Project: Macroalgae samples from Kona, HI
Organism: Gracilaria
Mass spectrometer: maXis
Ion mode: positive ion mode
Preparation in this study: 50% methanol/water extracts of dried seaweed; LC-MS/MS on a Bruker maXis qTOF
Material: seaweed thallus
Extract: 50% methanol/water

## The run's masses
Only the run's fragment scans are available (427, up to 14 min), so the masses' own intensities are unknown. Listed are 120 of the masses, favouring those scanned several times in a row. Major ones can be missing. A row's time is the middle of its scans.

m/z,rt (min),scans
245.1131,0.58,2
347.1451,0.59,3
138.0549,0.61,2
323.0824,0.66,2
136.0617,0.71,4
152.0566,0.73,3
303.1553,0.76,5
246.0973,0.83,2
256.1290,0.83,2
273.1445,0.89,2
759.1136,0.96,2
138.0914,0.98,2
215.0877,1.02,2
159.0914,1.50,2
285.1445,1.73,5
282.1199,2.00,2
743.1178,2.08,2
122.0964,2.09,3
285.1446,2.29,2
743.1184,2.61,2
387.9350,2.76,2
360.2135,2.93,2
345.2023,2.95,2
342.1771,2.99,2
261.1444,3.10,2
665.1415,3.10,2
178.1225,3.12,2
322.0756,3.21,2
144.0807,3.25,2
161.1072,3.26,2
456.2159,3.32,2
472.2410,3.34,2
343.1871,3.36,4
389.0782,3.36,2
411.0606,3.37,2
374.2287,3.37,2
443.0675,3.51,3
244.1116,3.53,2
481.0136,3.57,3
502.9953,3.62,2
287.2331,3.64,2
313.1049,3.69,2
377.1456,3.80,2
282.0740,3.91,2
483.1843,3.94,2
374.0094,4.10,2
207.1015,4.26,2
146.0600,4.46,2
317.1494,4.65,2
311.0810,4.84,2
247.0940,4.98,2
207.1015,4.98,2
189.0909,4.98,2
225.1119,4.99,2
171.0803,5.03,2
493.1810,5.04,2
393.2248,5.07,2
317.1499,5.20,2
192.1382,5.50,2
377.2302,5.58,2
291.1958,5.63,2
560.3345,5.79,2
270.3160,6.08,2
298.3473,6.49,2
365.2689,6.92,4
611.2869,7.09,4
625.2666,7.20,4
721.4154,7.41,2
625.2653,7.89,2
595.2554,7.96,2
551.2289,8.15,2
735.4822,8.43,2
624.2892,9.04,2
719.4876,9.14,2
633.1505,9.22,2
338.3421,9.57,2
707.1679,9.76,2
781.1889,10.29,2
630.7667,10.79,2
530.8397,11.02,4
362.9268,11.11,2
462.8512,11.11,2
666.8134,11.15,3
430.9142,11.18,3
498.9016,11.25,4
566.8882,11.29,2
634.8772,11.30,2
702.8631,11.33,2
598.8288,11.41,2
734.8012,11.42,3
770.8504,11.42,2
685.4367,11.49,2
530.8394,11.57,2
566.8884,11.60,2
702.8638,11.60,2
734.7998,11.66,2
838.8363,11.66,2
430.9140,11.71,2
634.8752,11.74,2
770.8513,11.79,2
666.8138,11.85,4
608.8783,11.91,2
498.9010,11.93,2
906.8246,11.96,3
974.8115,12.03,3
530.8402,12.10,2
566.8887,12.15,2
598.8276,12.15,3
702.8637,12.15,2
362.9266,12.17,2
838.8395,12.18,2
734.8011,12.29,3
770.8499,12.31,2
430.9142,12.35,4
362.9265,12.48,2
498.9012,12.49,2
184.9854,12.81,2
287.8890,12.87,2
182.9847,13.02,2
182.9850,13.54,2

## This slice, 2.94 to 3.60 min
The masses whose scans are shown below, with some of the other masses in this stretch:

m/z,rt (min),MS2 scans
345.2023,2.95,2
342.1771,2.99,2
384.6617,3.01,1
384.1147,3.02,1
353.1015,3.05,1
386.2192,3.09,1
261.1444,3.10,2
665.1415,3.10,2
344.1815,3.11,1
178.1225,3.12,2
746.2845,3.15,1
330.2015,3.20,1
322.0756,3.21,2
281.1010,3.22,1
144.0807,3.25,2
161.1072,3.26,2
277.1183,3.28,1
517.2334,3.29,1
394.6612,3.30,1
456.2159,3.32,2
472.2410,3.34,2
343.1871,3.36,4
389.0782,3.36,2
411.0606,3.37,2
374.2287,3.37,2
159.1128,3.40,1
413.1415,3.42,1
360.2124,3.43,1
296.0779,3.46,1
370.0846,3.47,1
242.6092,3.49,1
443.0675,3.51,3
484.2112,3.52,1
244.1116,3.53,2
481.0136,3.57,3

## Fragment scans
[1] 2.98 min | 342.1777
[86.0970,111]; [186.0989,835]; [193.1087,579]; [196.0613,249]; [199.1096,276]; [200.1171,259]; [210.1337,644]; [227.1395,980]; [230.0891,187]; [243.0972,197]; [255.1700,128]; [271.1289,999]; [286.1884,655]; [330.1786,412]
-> Low-mass fragments fit 86.0970 C5H12N+.

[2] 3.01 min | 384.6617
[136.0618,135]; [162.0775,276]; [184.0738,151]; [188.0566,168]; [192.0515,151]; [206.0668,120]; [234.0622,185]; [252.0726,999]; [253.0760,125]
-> Low-mass fragments fit 162.0775 C7H8N5+, 136.0618 C5H6N5+.

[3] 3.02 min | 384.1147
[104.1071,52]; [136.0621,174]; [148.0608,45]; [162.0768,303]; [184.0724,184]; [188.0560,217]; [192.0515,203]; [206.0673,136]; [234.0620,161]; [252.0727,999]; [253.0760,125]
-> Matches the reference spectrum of S-N6-succinyladenosine. Formula C14H17N5O8, ion [M+H]+, structure O=C(O)CC(Nc1ncnc2c1ncn2C1OC(CO)C(O)C1O)C(=O)O. Belongs to Nucleosides, nucleotides, and analogues > Purine nucleosides.
Peaks:
- 136.0621 C5H6N5+ protonated adenine
- 192.0515 C7H6N5O2+
- 206.0673 C8H8N5O2+
- 234.0620 C9H8N5O3+
- 252.0727 C9H10N5O4+ (*n1cnc2c(NC(CC(=O)O)C(=O)O)ncnc21)

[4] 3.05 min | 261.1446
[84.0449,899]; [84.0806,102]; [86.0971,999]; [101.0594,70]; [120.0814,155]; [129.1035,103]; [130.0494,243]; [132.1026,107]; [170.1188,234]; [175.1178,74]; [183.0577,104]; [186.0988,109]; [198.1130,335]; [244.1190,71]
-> [M+H]+ of C11H20N2O5; a weak lead is gamma-Glutamylleucine, CC(C)CC(NC(=O)CCC(N)C(=O)O)C(=O)O or something close to it. Confidence 0.55. Class: Carboxylic acids and derivatives.
Peaks:
- 84.0449 C4H6NO+
- 84.0806 C5H10N+
- 86.0971 C5H12N+
- 101.0594 C5H9O2+
- 120.0814 C8H10N+
- 130.0494 C5H8NO3+
- 132.1026 C6H14NO2+
- 198.1130 C10H16NO3+ (CH5NO2 lost)

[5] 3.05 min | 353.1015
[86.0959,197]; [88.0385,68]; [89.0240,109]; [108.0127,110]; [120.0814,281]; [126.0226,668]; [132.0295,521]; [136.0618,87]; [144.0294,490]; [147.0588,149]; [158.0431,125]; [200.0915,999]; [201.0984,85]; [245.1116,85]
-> Low-mass fragments fit 144.0294 C5H6NO4+, 136.0618 C5H6N5+, 86.0959 C5H12N+. Often a marker: 86.0959 (leucine or isoleucine immonium); isomers are possible.

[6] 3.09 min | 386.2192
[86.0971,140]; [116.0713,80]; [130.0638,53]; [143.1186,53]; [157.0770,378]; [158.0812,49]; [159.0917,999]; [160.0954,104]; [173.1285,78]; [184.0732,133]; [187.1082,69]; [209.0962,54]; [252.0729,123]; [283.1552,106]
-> Low-mass fragments fit 173.1285 C8H17N2O2+, 159.0917 C10H11N2+. Often a marker: 159.0917 (tryptophan immonium); isomers are possible.

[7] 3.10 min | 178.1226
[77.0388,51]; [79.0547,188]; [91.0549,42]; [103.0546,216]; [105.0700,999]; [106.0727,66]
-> Composition C11H16NO+; not identified further. Confidence 1.00.
Peaks:
- 77.0388 C6H5+
- 79.0547 C6H7+ (C5H9NO lost)
- 91.0549 C7H7+ (C4H9NO lost)
- 103.0546 C8H7+ (C3H9NO lost)
- 105.0700 C8H9+ (C3H7NO lost)

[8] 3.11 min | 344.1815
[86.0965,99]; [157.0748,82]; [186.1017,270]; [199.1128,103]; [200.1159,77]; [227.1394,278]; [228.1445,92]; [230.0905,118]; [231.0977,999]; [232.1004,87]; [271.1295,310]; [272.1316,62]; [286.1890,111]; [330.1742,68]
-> Likely formula C15H25N3O6 ([M+H]+, ion C15H26N3O6+). Confidence 0.73.
Ranked candidates for C15H25N3O6 [M+H]+:
- Ile-Asp-Pro, CCC(C)C(N)C(=O)NC(CC(=O)O)C(=O)N1CCCC1C(=O)O, p=0.15
- Leu-Asp-Pro, CC(C)CC(N)C(=O)NC(CC(=O)O)C(=O)N1CCCC1C(=O)O, p=0.09
- Ile-Pro-Asp, CCC(C)C(N)C(=O)N1CCCC1C(=O)NC(CC(=O)O)C(=O)O, p=0.04
- Leu-Pro-Asp, CC(C)CC(N)C(=O)N1CCCC1C(=O)NC(CC(=O)O)C(=O)O, p=0.04
- other, p=0.68
Peaks:
- 86.0965 C5H12N+
- 186.1017 C11H12N3+
- 227.1394 C11H19N2O3+
- 230.0905 C9H14N2O5+•
- 231.0977 C9H15N2O5+
- 271.1295 C12H19N2O5+ (C3H7NO lost)

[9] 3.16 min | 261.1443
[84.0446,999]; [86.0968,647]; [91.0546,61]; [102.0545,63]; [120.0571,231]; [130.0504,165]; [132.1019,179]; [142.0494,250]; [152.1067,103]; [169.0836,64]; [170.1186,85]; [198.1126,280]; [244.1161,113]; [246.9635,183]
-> Level 3: C11H20N2O5 | [M+H]+ | gamma-Glutamylleucine or isomer | CC(C)CC(NC(=O)CCC(N)C(=O)O)C(=O)O. (Carboxylic acids and derivatives).
Peaks:
- 84.0446 C4H6NO+
- 86.0968 C5H12N+
- 130.0504 C5H8NO3+
- 132.1019 C6H14NO2+
- 142.0494 C6H8NO3+
- 152.1067 C9H14NO+
- 198.1126 C10H16NO3+ (CH5NO2 lost)

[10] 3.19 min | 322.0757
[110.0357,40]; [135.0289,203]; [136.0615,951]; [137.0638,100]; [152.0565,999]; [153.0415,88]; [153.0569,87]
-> Low-mass fragments fit 136.0615 C5H6N5+. Often a marker: 136.0615 (protonated adenine); isomers are possible. Candidate ion formulas, none certain: C10H13N5NaO6+ 0.08.

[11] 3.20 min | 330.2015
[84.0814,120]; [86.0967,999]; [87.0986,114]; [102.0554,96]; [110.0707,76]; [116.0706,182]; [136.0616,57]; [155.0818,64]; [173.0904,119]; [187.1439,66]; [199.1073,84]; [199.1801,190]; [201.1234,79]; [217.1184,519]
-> Best ion formula, uncertain: C15H28N3O5+. A better scan would help confirm this. Confidence 0.73.
Ranked candidates for C15H27N3O5 [M+H]+:
- Leu-Thr-Pro, CC(C)CC(N)C(=O)NC(C(=O)N1CCCC1C(=O)O)C(C)O, p=0.13
- Ile-Thr-Pro, CCC(C)C(N)C(=O)NC(C(=O)N1CCCC1C(=O)O)C(C)O, p=0.09
- Thr-Ile-Pro, CCC(C)C(NC(=O)C(N)C(C)O)C(=O)N1CCCC1C(=O)O, p=0.05
- Thr-Leu-Pro, CC(C)CC(NC(=O)C(N)C(C)O)C(=O)N1CCCC1C(=O)O, p=0.05
- Leu-Pro-Thr, CC(C)CC(N)C(=O)N1CCCC1C(=O)NC(C(=O)O)C(C)O, p=0.03
- other, p=0.65
Peaks:
- 84.0814 C5H10N+
- 86.0967 C5H12N+
- 102.0554 C4H8NO2+
- 110.0707 C5H8N3+
- 116.0706 C5H10NO2+
- 155.0818 C7H11N2O2+
- 187.1439 C9H19N2O2+
- 199.1073 C9H15N2O3+
- 199.1801 C11H23N2O+
- 201.1234 C9H17N2O3+
- 217.1184 C9H17N2O4+

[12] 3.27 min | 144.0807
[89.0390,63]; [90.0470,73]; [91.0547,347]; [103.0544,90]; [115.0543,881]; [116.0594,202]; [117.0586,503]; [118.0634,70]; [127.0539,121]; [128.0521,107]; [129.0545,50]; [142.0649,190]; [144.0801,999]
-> Composition C10H10N+; not identified further. Confidence 1.00. Class: Indoles and derivatives.
Peaks:
- 89.0390 C7H5+ (C3H5N lost)
- 91.0547 C7H7+ (C3H3N lost)
- 103.0544 C8H7+ (C2H3N lost)
- 115.0543 C9H7+ (CH3N lost)
- 127.0539 C10H7+ (NH3 lost)
- 144.0801 C10H10N+ precursor

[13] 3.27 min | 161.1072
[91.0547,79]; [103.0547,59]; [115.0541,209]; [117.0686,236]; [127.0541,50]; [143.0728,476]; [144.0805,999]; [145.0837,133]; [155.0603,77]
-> [M+H]+ of C10H12N2, probably Tryptamine, NCCc1c[nH]c2ccccc12. Confidence 0.83. Class: Indoles and derivatives.
Ranked candidates for C10H12N2 [M+H]+:
- Tryptamine, NCCc1c[nH]c2ccccc12, p=0.83
- other, p=0.17
Peaks:
- 91.0547 C7H7+ (C3H6N2 lost)
- 103.0547 C8H7+ (C2H6N2 lost)
- 115.0541 C9H7+ (CH6N2 lost)
- 143.0728 C10H9N+•
- 144.0805 C10H10N+ (NH3 lost)

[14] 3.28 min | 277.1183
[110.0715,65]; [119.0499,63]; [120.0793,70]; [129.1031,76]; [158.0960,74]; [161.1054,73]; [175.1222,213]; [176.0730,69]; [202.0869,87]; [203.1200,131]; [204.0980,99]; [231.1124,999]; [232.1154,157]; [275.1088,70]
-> Likely formula C14H16N2O4 ([M+H]+, ion C14H17N2O4+). Confidence 0.81.
Peaks:
- 119.0499 C8H7O+
- 129.1031 C6H13N2O+
- 158.0960 C11H12N+
- 175.1222 C11H15N2+
- 202.0869 C12H12NO2+ (C2H5NO2 lost)
- 231.1124 C13H15N2O2+ (CH2O2 lost)

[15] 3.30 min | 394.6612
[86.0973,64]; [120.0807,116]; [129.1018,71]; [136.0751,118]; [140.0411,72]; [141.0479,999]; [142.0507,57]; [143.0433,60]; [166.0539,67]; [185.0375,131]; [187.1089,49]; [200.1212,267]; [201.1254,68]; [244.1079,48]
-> Low-mass fragments fit 129.1018 C6H13N2O+, 120.0807 C8H10N+.

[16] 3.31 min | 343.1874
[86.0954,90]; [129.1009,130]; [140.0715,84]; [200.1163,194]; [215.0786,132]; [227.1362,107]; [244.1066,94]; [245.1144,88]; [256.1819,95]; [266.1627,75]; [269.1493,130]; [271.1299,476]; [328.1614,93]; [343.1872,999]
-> Best ion formula, uncertain: C17H23N6O2+. This spectrum alone may not be enough to confirm it. Confidence 0.52.
Ranked candidates for C17H22N6O2 [M+H]+:
- NC(N)=NCCCC1NC(=O)C(Cc2c[nH]c3ccccc23)NC1=O, p=0.22
- other, p=0.78
Peaks:
- 86.0954 C5H12N+
- 140.0715 C7H10NO2+
- 244.1066 C11H12N6O+•
- 245.1144 C11H13N6O+ (C6H10O lost)
- 271.1299 C13H15N6O+ (C4H8O lost)
- 343.1872 C17H23N6O2+ precursor

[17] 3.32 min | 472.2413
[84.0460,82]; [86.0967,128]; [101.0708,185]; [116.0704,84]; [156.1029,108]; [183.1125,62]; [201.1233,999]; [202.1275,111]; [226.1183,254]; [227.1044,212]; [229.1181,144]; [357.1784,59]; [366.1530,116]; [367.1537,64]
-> Low-mass fragments fit 116.0704 C5H10NO2+, 101.0708 C4H9N2O+, 86.0967 C5H12N+.

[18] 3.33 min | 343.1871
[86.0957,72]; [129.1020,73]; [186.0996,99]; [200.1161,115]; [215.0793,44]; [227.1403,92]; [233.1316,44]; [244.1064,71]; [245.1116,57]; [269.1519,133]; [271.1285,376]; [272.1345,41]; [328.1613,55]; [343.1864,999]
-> Low-mass fragments fit 129.1020 C6H13N2O+.

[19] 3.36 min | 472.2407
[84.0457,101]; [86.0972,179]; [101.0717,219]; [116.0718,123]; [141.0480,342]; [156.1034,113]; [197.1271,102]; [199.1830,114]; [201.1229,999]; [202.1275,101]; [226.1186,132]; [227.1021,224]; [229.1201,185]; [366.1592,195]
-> Unassigned.

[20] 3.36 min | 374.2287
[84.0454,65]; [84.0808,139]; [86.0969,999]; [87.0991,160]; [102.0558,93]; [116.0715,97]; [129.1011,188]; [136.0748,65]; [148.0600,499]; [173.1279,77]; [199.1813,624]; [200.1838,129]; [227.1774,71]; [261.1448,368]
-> [M+H]+ of C17H31N3O6; a weak lead is Ile-Ile-Glu, CCC(C)C(N)C(=O)NC(C(=O)NC(CCC(=O)O)C(=O)O)C(C)CC or something close to it. Confidence 0.51.
Ranked candidates for C17H31N3O6 [M+H]+:
- Ile-Ile-Glu, CCC(C)C(N)C(=O)NC(C(=O)NC(CCC(=O)O)C(=O)O)C(C)CC, p=0.16
- Leu-Leu-Glu, CC(C)CC(N)C(=O)NC(CC(C)C)C(=O)NC(CCC(=O)O)C(=O)O, p=0.10
- Ile-Leu-Glu, CCC(C)C(N)C(=O)NC(CC(C)C)C(=O)NC(CCC(=O)O)C(=O)O, p=0.07
- Leu-Ile-Glu, CCC(C)C(NC(=O)C(N)CC(C)C)C(=O)NC(CCC(=O)O)C(=O)O, p=0.05
- other, p=0.62
Peaks:
- 84.0808 C5H10N+
- 86.0969 C5H12N+
- 102.0558 C4H8NO2+
- 116.0715 C5H10NO2+
- 136.0748 C8H10NO+
- 148.0600 C5H10NO4+
- 173.1279 C8H17N2O2+
- 199.1813 C11H23N2O+
- 261.1448 C11H21N2O5+

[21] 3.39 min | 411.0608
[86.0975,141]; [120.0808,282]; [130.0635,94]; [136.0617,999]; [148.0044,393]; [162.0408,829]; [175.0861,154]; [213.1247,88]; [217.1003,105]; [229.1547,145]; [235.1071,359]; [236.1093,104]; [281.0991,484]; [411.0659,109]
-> Low-mass fragments fit 162.0408 C6H4N5O+, 136.0617 C5H6N5+, 120.0808 C8H10N+. Often a marker: 136.0617 (protonated adenine), 120.0808 (phenylalanine immonium); isomers are possible.

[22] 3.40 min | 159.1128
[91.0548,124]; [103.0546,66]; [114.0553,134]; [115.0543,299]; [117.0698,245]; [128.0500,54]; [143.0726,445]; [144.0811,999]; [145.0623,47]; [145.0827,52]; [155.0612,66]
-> Best ion formula, uncertain: C7H15N2O2+. Some main peaks are unassigned, so the spectrum may be mixed.

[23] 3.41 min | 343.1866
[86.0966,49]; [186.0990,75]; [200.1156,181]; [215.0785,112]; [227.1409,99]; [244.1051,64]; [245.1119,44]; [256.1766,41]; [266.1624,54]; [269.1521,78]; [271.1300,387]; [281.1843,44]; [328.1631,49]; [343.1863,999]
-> Low-mass fragments fit 86.0966 C5H12N+.

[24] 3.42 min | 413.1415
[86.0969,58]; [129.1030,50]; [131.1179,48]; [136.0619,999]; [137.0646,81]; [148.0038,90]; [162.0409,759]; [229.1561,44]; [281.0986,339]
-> Level 3: C15H20N6O8 | [M+H]+ | N6-Threonylcarbamoyladenosine or isomer | C1(n2cnc3c(NC(=O)NC(C(=O)O)C(C)O)ncnc32)OC(CO)C(O)C1O. (Purine nucleosides).
Peaks:
- 136.0619 C5H6N5+
- 162.0409 C6H4N5O+
- 281.0986 C10H13N6O4+

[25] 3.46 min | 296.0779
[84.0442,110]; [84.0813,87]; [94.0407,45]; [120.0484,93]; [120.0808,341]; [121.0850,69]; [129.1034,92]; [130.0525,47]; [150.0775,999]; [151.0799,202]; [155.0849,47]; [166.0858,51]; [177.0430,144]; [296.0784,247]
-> Low-mass fragments fit 120.0808 C8H10N+, 84.0813 C5H10N+, 84.0442 C4H6NO+. Often a marker: 120.0808 (phenylalanine immonium); isomers are possible.

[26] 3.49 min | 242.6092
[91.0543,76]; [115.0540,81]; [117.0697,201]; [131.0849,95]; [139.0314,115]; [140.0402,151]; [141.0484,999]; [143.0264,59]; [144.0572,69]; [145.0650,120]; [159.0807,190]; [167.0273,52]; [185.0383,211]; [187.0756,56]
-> Not annotated.

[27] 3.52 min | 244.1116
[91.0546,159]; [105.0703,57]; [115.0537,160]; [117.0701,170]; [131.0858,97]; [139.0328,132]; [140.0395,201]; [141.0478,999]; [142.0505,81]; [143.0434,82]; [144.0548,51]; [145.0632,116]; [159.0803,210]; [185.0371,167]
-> [M+H]+ of C10H17N3O2S, probably S-methyl-ergothioneine, CSc1ncc(CC(C(=O)[O-])[N+](C)(C)C)[nH]1. Confidence 0.82.
Peaks:
- 91.0546 C7H7+
- 105.0703 C8H9+
- 115.0537 C9H7+
- 117.0701 C9H9+
- 139.0328 C6H7N2S+
- 140.0395 C6H8N2S+•
- 141.0478 C6H9N2S+
- 144.0548 C8H6N3+
- 145.0632 C8H7N3+•
- 185.0371 C7H9N2O2S+ (C3H9N lost)

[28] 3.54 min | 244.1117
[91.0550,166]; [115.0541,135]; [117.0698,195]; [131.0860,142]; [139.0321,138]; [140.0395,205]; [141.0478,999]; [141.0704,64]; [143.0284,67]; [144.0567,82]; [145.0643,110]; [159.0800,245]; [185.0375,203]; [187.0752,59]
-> [M+H]+ of C10H17N3O2S, probably S-methyl-ergothioneine, CSc1ncc(CC(C(=O)[O-])[N+](C)(C)C)[nH]1. Confidence 0.82.
Peaks:
- 91.0550 C7H7+
- 115.0541 C9H7+
- 117.0698 C9H9+
- 139.0321 C6H7N2S+
- 140.0395 C6H8N2S+•
- 141.0478 C6H9N2S+
- 159.0800 C9H9N3+•
- 185.0375 C7H9N2O2S+ (C3H9N lost)

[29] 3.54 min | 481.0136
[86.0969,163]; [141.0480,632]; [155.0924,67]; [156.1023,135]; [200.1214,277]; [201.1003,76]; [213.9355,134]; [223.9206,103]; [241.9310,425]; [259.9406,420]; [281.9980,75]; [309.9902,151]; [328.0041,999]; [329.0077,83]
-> Low-mass fragments fit 156.1023 C8H14NO2+, 155.0924 C6H11N4O+, 86.0969 C5H12N+. Often a marker: 86.0969 (leucine or isoleucine immonium); isomers are possible.

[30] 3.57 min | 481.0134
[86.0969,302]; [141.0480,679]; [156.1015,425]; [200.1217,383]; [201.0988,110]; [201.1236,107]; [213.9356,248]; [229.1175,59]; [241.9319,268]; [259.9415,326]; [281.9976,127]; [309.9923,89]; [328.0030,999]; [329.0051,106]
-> Low-mass fragments fit 156.1015 C8H14NO2+, 86.0969 C5H12N+.

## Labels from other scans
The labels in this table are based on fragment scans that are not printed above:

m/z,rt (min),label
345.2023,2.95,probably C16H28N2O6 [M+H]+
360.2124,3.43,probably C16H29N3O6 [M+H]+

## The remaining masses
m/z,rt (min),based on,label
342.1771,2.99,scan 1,unlabelled
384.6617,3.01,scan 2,unlabelled
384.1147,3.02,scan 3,"putatively S-N6-succinyladenosine, C14H17N5O8 [M+H]+"
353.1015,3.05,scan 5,unlabelled
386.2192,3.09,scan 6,unlabelled
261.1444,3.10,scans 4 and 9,"tentatively gamma-Glutamylleucine or an isomer, C11H20N2O5 [M+H]+"
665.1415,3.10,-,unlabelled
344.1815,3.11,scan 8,probably C15H25N3O6 [M+H]+
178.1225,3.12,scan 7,C11H16NO+
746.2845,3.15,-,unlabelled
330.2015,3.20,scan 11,tentatively C15H28N3O5+
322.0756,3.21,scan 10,unlabelled
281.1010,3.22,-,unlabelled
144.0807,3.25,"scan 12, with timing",probably [M+H-NH3]+ of the molecule that gives 161.1072 (likely Tryptamine)
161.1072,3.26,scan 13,"likely Tryptamine, C10H12N2 [M+H]+"
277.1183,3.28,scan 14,probably C14H16N2O4 [M+H]+
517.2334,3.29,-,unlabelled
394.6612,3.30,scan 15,unlabelled
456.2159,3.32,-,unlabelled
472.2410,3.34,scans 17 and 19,unlabelled
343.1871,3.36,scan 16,tentatively C17H23N6O2+
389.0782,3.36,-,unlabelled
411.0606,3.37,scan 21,unlabelled
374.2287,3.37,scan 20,"tentatively Ile-Ile-Glu or an isomer, C17H31N3O6 [M+H]+"
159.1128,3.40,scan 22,tentatively C7H15N2O2+ (the spectrum may be mixed)
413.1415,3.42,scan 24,"tentatively N6-Threonylcarbamoyladenosine or an isomer, C15H20N6O8 [M+H]+"
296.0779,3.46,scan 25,unlabelled
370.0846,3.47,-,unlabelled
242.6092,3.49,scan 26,unlabelled
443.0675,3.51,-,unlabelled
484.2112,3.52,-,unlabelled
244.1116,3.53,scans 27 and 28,"likely S-methyl-ergothioneine, C10H17N3O2S [M+H]+"
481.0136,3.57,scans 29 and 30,unlabelled

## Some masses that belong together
- At 3.26 min, 2 masses probably come from one molecule, likely Tryptamine (C10H12N2): 161.1072 [M+H]+ and 144.0807 [M+H-NH3]+.